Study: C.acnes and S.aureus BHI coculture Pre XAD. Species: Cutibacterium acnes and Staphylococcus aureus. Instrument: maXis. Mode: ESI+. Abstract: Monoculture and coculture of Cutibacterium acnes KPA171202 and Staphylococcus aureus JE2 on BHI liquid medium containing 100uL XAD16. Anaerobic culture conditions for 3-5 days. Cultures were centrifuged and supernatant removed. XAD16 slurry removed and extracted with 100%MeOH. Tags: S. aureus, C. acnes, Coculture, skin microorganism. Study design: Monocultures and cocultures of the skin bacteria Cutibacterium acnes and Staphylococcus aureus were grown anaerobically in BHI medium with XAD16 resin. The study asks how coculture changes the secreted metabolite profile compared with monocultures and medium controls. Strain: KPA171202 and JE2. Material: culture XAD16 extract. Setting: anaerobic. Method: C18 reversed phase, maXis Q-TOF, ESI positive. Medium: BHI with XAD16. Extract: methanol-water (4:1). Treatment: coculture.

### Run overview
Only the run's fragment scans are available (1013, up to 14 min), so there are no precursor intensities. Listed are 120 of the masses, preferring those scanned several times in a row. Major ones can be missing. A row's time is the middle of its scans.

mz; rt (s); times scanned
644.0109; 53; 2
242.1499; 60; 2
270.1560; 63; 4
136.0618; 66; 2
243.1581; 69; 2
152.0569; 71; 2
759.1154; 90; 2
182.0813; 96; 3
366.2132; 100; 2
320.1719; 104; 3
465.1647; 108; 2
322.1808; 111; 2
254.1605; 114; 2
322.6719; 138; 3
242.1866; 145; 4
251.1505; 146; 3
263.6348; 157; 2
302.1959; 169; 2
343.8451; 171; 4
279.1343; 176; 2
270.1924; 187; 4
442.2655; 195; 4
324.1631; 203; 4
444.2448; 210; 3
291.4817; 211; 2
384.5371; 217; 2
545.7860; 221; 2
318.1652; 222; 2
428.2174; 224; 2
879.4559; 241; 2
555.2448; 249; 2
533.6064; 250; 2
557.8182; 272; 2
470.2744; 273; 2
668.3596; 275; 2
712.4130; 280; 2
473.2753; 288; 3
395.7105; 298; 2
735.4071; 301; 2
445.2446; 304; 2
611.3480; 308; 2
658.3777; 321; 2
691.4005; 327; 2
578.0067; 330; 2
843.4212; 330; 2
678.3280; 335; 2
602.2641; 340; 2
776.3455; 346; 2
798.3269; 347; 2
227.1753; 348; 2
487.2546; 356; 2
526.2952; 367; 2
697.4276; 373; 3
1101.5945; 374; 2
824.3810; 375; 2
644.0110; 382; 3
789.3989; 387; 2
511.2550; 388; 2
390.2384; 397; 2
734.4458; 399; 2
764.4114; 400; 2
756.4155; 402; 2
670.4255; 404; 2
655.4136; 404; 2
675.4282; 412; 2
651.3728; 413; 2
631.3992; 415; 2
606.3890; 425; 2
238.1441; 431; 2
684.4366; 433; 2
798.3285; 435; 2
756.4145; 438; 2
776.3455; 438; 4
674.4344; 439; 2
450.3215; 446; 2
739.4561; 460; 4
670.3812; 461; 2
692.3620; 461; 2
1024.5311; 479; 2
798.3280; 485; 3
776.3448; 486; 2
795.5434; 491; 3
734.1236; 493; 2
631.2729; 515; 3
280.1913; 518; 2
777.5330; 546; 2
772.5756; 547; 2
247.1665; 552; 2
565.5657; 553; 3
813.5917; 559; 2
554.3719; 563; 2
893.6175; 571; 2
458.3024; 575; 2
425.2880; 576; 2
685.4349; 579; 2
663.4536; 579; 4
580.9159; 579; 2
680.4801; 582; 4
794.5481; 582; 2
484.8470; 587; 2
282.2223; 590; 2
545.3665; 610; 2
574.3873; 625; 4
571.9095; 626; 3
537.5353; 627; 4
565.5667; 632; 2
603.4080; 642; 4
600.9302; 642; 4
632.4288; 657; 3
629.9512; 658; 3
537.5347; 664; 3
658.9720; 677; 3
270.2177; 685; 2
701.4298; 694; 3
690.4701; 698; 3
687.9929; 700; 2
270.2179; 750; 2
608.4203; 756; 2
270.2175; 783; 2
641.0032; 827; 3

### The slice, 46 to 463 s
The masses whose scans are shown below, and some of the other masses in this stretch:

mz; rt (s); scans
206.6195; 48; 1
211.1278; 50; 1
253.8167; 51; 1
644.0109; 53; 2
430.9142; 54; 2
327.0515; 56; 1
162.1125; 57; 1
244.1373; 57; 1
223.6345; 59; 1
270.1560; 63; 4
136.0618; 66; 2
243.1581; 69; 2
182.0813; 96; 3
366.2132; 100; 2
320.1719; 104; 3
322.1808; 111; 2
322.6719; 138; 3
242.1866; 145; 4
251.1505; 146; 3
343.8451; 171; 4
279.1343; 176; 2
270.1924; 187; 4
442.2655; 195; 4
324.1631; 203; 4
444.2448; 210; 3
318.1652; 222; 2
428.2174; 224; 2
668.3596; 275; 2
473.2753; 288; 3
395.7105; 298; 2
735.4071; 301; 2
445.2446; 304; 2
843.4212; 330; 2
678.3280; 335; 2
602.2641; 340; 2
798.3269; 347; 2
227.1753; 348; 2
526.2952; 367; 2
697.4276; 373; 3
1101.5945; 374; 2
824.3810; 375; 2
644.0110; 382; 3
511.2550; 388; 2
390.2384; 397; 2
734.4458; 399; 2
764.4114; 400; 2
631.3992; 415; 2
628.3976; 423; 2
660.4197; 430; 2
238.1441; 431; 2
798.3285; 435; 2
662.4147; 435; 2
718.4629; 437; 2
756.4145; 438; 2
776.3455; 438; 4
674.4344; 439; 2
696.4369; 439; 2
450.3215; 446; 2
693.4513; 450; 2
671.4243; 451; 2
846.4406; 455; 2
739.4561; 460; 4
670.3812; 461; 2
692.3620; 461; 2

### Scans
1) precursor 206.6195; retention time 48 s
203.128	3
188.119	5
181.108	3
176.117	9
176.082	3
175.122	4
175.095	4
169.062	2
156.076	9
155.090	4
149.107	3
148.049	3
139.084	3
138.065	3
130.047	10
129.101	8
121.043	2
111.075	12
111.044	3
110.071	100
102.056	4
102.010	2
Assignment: No annotation.

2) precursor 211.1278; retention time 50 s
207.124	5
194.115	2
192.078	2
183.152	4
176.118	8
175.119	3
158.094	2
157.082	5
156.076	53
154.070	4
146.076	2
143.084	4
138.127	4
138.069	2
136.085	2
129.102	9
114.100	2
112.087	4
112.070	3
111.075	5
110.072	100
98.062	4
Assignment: No confident match or formula.

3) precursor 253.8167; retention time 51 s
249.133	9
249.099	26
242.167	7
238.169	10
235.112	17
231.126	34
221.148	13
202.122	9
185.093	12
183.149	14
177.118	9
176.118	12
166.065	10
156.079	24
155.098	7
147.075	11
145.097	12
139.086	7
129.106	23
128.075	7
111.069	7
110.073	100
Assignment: Ion formula probably C3BrCl2KNO+. Much of the strong signal is not assigned to this ion.

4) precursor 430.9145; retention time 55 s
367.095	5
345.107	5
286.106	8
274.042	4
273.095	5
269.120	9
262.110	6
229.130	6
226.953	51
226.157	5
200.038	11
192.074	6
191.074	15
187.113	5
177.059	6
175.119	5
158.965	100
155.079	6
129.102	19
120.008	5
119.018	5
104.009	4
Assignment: Likely salt cluster ion. A better scan would help confirm this.

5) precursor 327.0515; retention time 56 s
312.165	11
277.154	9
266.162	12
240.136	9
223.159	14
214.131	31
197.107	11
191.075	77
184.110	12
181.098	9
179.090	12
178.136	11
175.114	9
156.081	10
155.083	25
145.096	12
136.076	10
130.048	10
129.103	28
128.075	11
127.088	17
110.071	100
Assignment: Low-mass fragments fit 156.081 C11H10N+, 129.103 C6H13N2O+, 110.071 C5H8N3+.

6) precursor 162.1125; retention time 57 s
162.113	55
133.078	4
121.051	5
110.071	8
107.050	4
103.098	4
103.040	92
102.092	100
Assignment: The ion is C7H16NO3+. A better scan would help confirm this.

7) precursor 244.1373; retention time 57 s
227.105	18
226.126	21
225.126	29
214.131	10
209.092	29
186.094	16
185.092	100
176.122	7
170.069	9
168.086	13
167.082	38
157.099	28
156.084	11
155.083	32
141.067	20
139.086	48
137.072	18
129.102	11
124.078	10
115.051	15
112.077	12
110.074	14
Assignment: Losses from the precursor: H2O to 226.126.

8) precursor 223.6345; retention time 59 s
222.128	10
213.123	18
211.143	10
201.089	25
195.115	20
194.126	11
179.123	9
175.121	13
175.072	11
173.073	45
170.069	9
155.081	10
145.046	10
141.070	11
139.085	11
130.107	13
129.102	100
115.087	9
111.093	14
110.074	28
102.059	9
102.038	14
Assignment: Unassigned.

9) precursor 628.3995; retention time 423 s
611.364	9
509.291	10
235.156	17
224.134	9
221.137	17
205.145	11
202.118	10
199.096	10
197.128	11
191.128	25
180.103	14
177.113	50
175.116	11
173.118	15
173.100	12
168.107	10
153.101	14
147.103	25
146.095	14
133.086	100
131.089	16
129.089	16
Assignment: Low-mass fragments fit 173.118 C9H17O3+, 147.103 C7H15O3+, 133.086 C6H13O3+.

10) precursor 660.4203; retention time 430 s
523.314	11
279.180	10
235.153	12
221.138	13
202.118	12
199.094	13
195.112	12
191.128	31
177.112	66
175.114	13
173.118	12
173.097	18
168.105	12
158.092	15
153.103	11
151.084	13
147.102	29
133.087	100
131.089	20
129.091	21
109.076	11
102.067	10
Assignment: Low-mass fragments fit 158.092 C6H12N3O2+, 153.103 C8H13N2O+, 147.102 C7H15O3+, 133.087 C6H13O3+, 129.091 C7H13O2+, 109.076 C6H9N2+.

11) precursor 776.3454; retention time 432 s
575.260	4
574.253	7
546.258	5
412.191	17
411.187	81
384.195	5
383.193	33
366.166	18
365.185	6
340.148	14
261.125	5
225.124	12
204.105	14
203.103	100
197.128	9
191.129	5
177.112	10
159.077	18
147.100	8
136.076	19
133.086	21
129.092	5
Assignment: Likely formula C35H49N7O13 ([M+H]+, ion C35H50N7O13+).
Peaks: 129.092 C7H13O2+; 133.086 C6H13O3+; 136.076 C8H10NO+; 159.077 C6H11N2O3+; 177.112 C8H17O4+; 203.103 C8H15N2O4+; 225.124 C11H17N2O3+; 261.125 C14H17N2O3+; 575.260 C29H39N2O10+

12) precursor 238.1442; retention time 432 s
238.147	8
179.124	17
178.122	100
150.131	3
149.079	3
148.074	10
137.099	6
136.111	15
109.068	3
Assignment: Likely formula C13H19NO3 ([M+H]+, ion C13H20NO3+). A better scan would help confirm this.
Peaks: 136.111 C9H14N+; 178.122 C11H16NO+ (loss of C2H4O2)

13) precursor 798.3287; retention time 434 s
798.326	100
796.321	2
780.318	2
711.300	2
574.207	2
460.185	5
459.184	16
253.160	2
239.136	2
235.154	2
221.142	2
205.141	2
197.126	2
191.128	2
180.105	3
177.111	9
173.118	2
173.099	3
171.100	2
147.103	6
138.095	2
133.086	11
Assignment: Appears at about the same time as scan 11, and together they fit one molecule, C35H49N7O13, as [M+H]+ there and [M+Na]+ here. So this ion is probably C35H49N7NaO13+.
Peaks: 133.086 C6H13O3+; 173.118 C9H17O3+; 177.111 C7H14N4Na+; 197.126 C8H18N2NaO2+; 205.141 C6H17N6O2+; 221.142 C13H19NO2+•; 253.160 C18H21O+; 780.318 C35H47N7NaO12+ (loss of H2O)

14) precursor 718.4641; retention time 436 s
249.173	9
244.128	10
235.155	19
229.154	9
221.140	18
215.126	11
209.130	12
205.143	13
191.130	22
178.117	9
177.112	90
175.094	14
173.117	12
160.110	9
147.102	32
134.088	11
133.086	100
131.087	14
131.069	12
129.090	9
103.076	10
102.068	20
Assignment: Low-mass fragments fit 147.102 C7H15O3+.

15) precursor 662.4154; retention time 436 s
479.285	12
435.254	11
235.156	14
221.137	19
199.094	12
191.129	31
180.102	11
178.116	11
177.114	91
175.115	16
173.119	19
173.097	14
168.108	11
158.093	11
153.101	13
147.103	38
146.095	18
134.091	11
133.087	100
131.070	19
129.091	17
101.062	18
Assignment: Low-mass fragments fit 133.087 C6H13O3+, 129.091 C7H13O2+.

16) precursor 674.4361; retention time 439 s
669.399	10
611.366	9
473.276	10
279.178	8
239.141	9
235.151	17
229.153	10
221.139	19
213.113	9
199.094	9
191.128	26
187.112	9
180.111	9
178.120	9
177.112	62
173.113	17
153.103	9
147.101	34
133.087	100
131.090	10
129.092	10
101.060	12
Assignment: Low-mass fragments fit 153.103 C8H13N2O+, 133.087 C6H13O3+, 101.060 C5H9O2+.

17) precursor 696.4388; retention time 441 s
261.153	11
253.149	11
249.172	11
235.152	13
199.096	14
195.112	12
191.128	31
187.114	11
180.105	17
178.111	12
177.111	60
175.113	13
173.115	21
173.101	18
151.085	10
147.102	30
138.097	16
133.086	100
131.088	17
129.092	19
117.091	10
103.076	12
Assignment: [M+NH4]+ of C30H62O16; a weak lead is HO-PEG15-OH, OCCOCCOCCOCCOCCOCCOCCOCCOCCOCCOCCOCCOCCOCCOCCO or something close to it.
Chance of each structure for C30H62O16 [M+NH4]+: HO-PEG15-OH, OCCOCCOCCOCCOCCOCCOCCOCCOCCOCCOCCOCCOCCOCCOCCO (0.44); none of these (0.56)
Peaks: 103.076 C5H11O2+; 117.091 C6H13O2+; 129.092 C7H13O2+; 133.086 C6H13O3+; 147.102 C7H15O3+; 175.113 C12H15O+; 191.128 C9H19O4+; 199.096 C10H15O4+; 249.172 C15H23NO2+•; 261.153 C19H19N+•

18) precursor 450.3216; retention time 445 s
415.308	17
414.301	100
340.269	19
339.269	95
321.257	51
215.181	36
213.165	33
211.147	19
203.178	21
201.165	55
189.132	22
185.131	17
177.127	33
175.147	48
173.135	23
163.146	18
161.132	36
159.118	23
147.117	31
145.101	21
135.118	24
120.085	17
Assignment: Tentatively Glycoursodeoxycholic acid, CC(CCC(=O)NCC(=O)O)C1CCC2C3C(O)CC4CC(O)CCC4(C)C3CCC12C (C26H43NO5, [M+H]+). Class: Steroids and steroid derivatives.
Chance of each structure for C26H43NO5 [M+H]+: Glycoursodeoxycholic acid, CC(CCC(=O)NCC(=O)O)C1CCC2C3C(O)CC4CC(O)CCC4(C)C3CCC12C (0.63); glycodeoxycholic acid, CC(CCC(=O)NCC(=O)O)C1CCC2C3CCC4CC(O)CCC4(C)C3CC(O)C12C (0.03); none of these (0.34)
Peaks: 145.101 C11H13+; 147.117 C11H15+; 159.118 C12H15+; 161.132 C12H17+; 175.147 C13H19+; 213.165 C16H21+; 321.257 C24H33+; 339.269 C24H35O+; 414.301 C26H40NO3+ (loss of 2 H2O); 415.308 C26H41NO3+•

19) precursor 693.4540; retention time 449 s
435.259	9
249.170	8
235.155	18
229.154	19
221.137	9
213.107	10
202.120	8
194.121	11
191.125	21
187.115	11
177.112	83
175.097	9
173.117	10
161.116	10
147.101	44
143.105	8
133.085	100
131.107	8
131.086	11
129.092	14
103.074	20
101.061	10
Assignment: Low-mass fragments fit 131.107 C7H15O2+, 131.086 C10H11+, 101.061 C5H9O2+.

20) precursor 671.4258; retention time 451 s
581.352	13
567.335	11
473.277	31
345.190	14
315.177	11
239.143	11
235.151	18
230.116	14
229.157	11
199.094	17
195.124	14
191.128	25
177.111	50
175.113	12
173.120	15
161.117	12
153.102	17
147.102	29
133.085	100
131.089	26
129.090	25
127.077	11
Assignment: Low-mass fragments fit 147.102 C7H15O3+.

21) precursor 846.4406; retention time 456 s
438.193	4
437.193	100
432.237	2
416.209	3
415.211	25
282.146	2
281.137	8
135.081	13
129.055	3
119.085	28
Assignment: Low-mass fragments fit 135.081 C9H11O+, 119.085 C9H11+.

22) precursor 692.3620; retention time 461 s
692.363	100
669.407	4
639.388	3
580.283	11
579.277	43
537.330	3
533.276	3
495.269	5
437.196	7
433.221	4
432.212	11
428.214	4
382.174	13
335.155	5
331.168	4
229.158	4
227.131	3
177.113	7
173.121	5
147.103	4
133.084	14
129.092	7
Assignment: Likely formula C35H51N5O8 ([M+Na]+, ion C35H51N5NaO8+). Another ion of the same compound would help confirm this.
Peaks: 129.092 C7H13O2+; 173.121 C12H15N+•; 579.277 C29H40N4NaO7+; 692.363 C35H51N5NaO8+ precursor

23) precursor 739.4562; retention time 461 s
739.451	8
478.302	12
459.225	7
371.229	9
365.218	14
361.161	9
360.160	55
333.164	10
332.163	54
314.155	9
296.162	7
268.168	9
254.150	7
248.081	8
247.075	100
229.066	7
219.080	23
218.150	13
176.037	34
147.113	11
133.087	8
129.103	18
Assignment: Low-mass fragments fit 147.113 C6H15N2O2+, 129.103 C6H13N2O+.

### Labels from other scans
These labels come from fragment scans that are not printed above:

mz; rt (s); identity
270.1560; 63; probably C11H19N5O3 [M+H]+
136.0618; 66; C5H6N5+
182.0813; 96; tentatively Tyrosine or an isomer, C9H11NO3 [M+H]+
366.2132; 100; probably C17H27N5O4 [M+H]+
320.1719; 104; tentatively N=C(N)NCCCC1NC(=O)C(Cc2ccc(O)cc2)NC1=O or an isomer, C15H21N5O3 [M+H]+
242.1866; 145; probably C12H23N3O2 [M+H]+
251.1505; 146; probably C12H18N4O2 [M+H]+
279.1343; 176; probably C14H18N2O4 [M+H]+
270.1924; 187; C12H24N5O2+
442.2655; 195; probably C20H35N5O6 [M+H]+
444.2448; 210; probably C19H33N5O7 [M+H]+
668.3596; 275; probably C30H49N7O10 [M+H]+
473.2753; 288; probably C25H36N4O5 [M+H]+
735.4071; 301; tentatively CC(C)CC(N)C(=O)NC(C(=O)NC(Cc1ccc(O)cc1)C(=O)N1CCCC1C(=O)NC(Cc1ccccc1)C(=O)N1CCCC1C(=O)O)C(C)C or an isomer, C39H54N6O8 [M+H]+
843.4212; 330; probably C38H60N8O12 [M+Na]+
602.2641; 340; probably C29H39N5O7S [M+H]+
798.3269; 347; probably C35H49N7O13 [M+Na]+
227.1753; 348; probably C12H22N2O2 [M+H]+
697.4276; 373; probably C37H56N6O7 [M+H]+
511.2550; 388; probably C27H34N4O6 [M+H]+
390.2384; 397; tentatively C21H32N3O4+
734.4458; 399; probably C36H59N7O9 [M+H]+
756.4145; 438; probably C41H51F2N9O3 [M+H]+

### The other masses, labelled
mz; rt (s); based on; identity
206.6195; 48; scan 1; not assigned
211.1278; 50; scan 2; not assigned
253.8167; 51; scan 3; tentatively C3BrCl2KNO+ (the spectrum may be mixed)
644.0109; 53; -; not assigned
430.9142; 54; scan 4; probably a salt cluster ion
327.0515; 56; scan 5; not assigned
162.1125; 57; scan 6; probably C7H16NO3+
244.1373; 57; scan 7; not assigned
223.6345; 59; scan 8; not assigned
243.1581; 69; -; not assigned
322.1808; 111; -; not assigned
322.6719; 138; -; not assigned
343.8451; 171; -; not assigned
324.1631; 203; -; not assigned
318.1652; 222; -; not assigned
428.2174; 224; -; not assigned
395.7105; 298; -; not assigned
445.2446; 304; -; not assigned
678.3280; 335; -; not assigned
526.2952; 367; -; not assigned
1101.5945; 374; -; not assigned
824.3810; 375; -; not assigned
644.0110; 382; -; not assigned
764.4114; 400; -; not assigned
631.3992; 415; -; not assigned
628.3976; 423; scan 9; not assigned
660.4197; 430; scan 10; not assigned
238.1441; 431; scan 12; probably C13H19NO3 [M+H]+
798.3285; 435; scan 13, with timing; probably [M+Na]+ of the molecule that gives 776.3455 (C35H49N7O13)
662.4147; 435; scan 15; not assigned
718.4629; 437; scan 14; not assigned
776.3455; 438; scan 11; probably C35H49N7O13 [M+H]+
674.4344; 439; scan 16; not assigned
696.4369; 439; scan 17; tentatively HO-PEG15-OH or an isomer, C30H62O16 [M+NH4]+, usually a lab contaminant
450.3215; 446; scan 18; tentatively Glycoursodeoxycholic acid, C26H43NO5 [M+H]+
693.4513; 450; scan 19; not assigned
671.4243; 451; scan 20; not assigned
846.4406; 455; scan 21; not assigned
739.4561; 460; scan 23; not assigned
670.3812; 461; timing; probably [M+H]+ of the molecule that gives 692.3620 (C35H51N5O8)
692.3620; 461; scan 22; probably C35H51N5O8 [M+Na]+

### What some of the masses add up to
- At 438 s, 2 masses probably come from one molecule, C35H49N7O13: 776.3455 [M+H]+ and 798.3285 [M+Na]+.
- At 461 s, 2 masses probably come from one molecule, C35H51N5O8: 692.3620 [M+Na]+ and 670.3812 [M+H]+.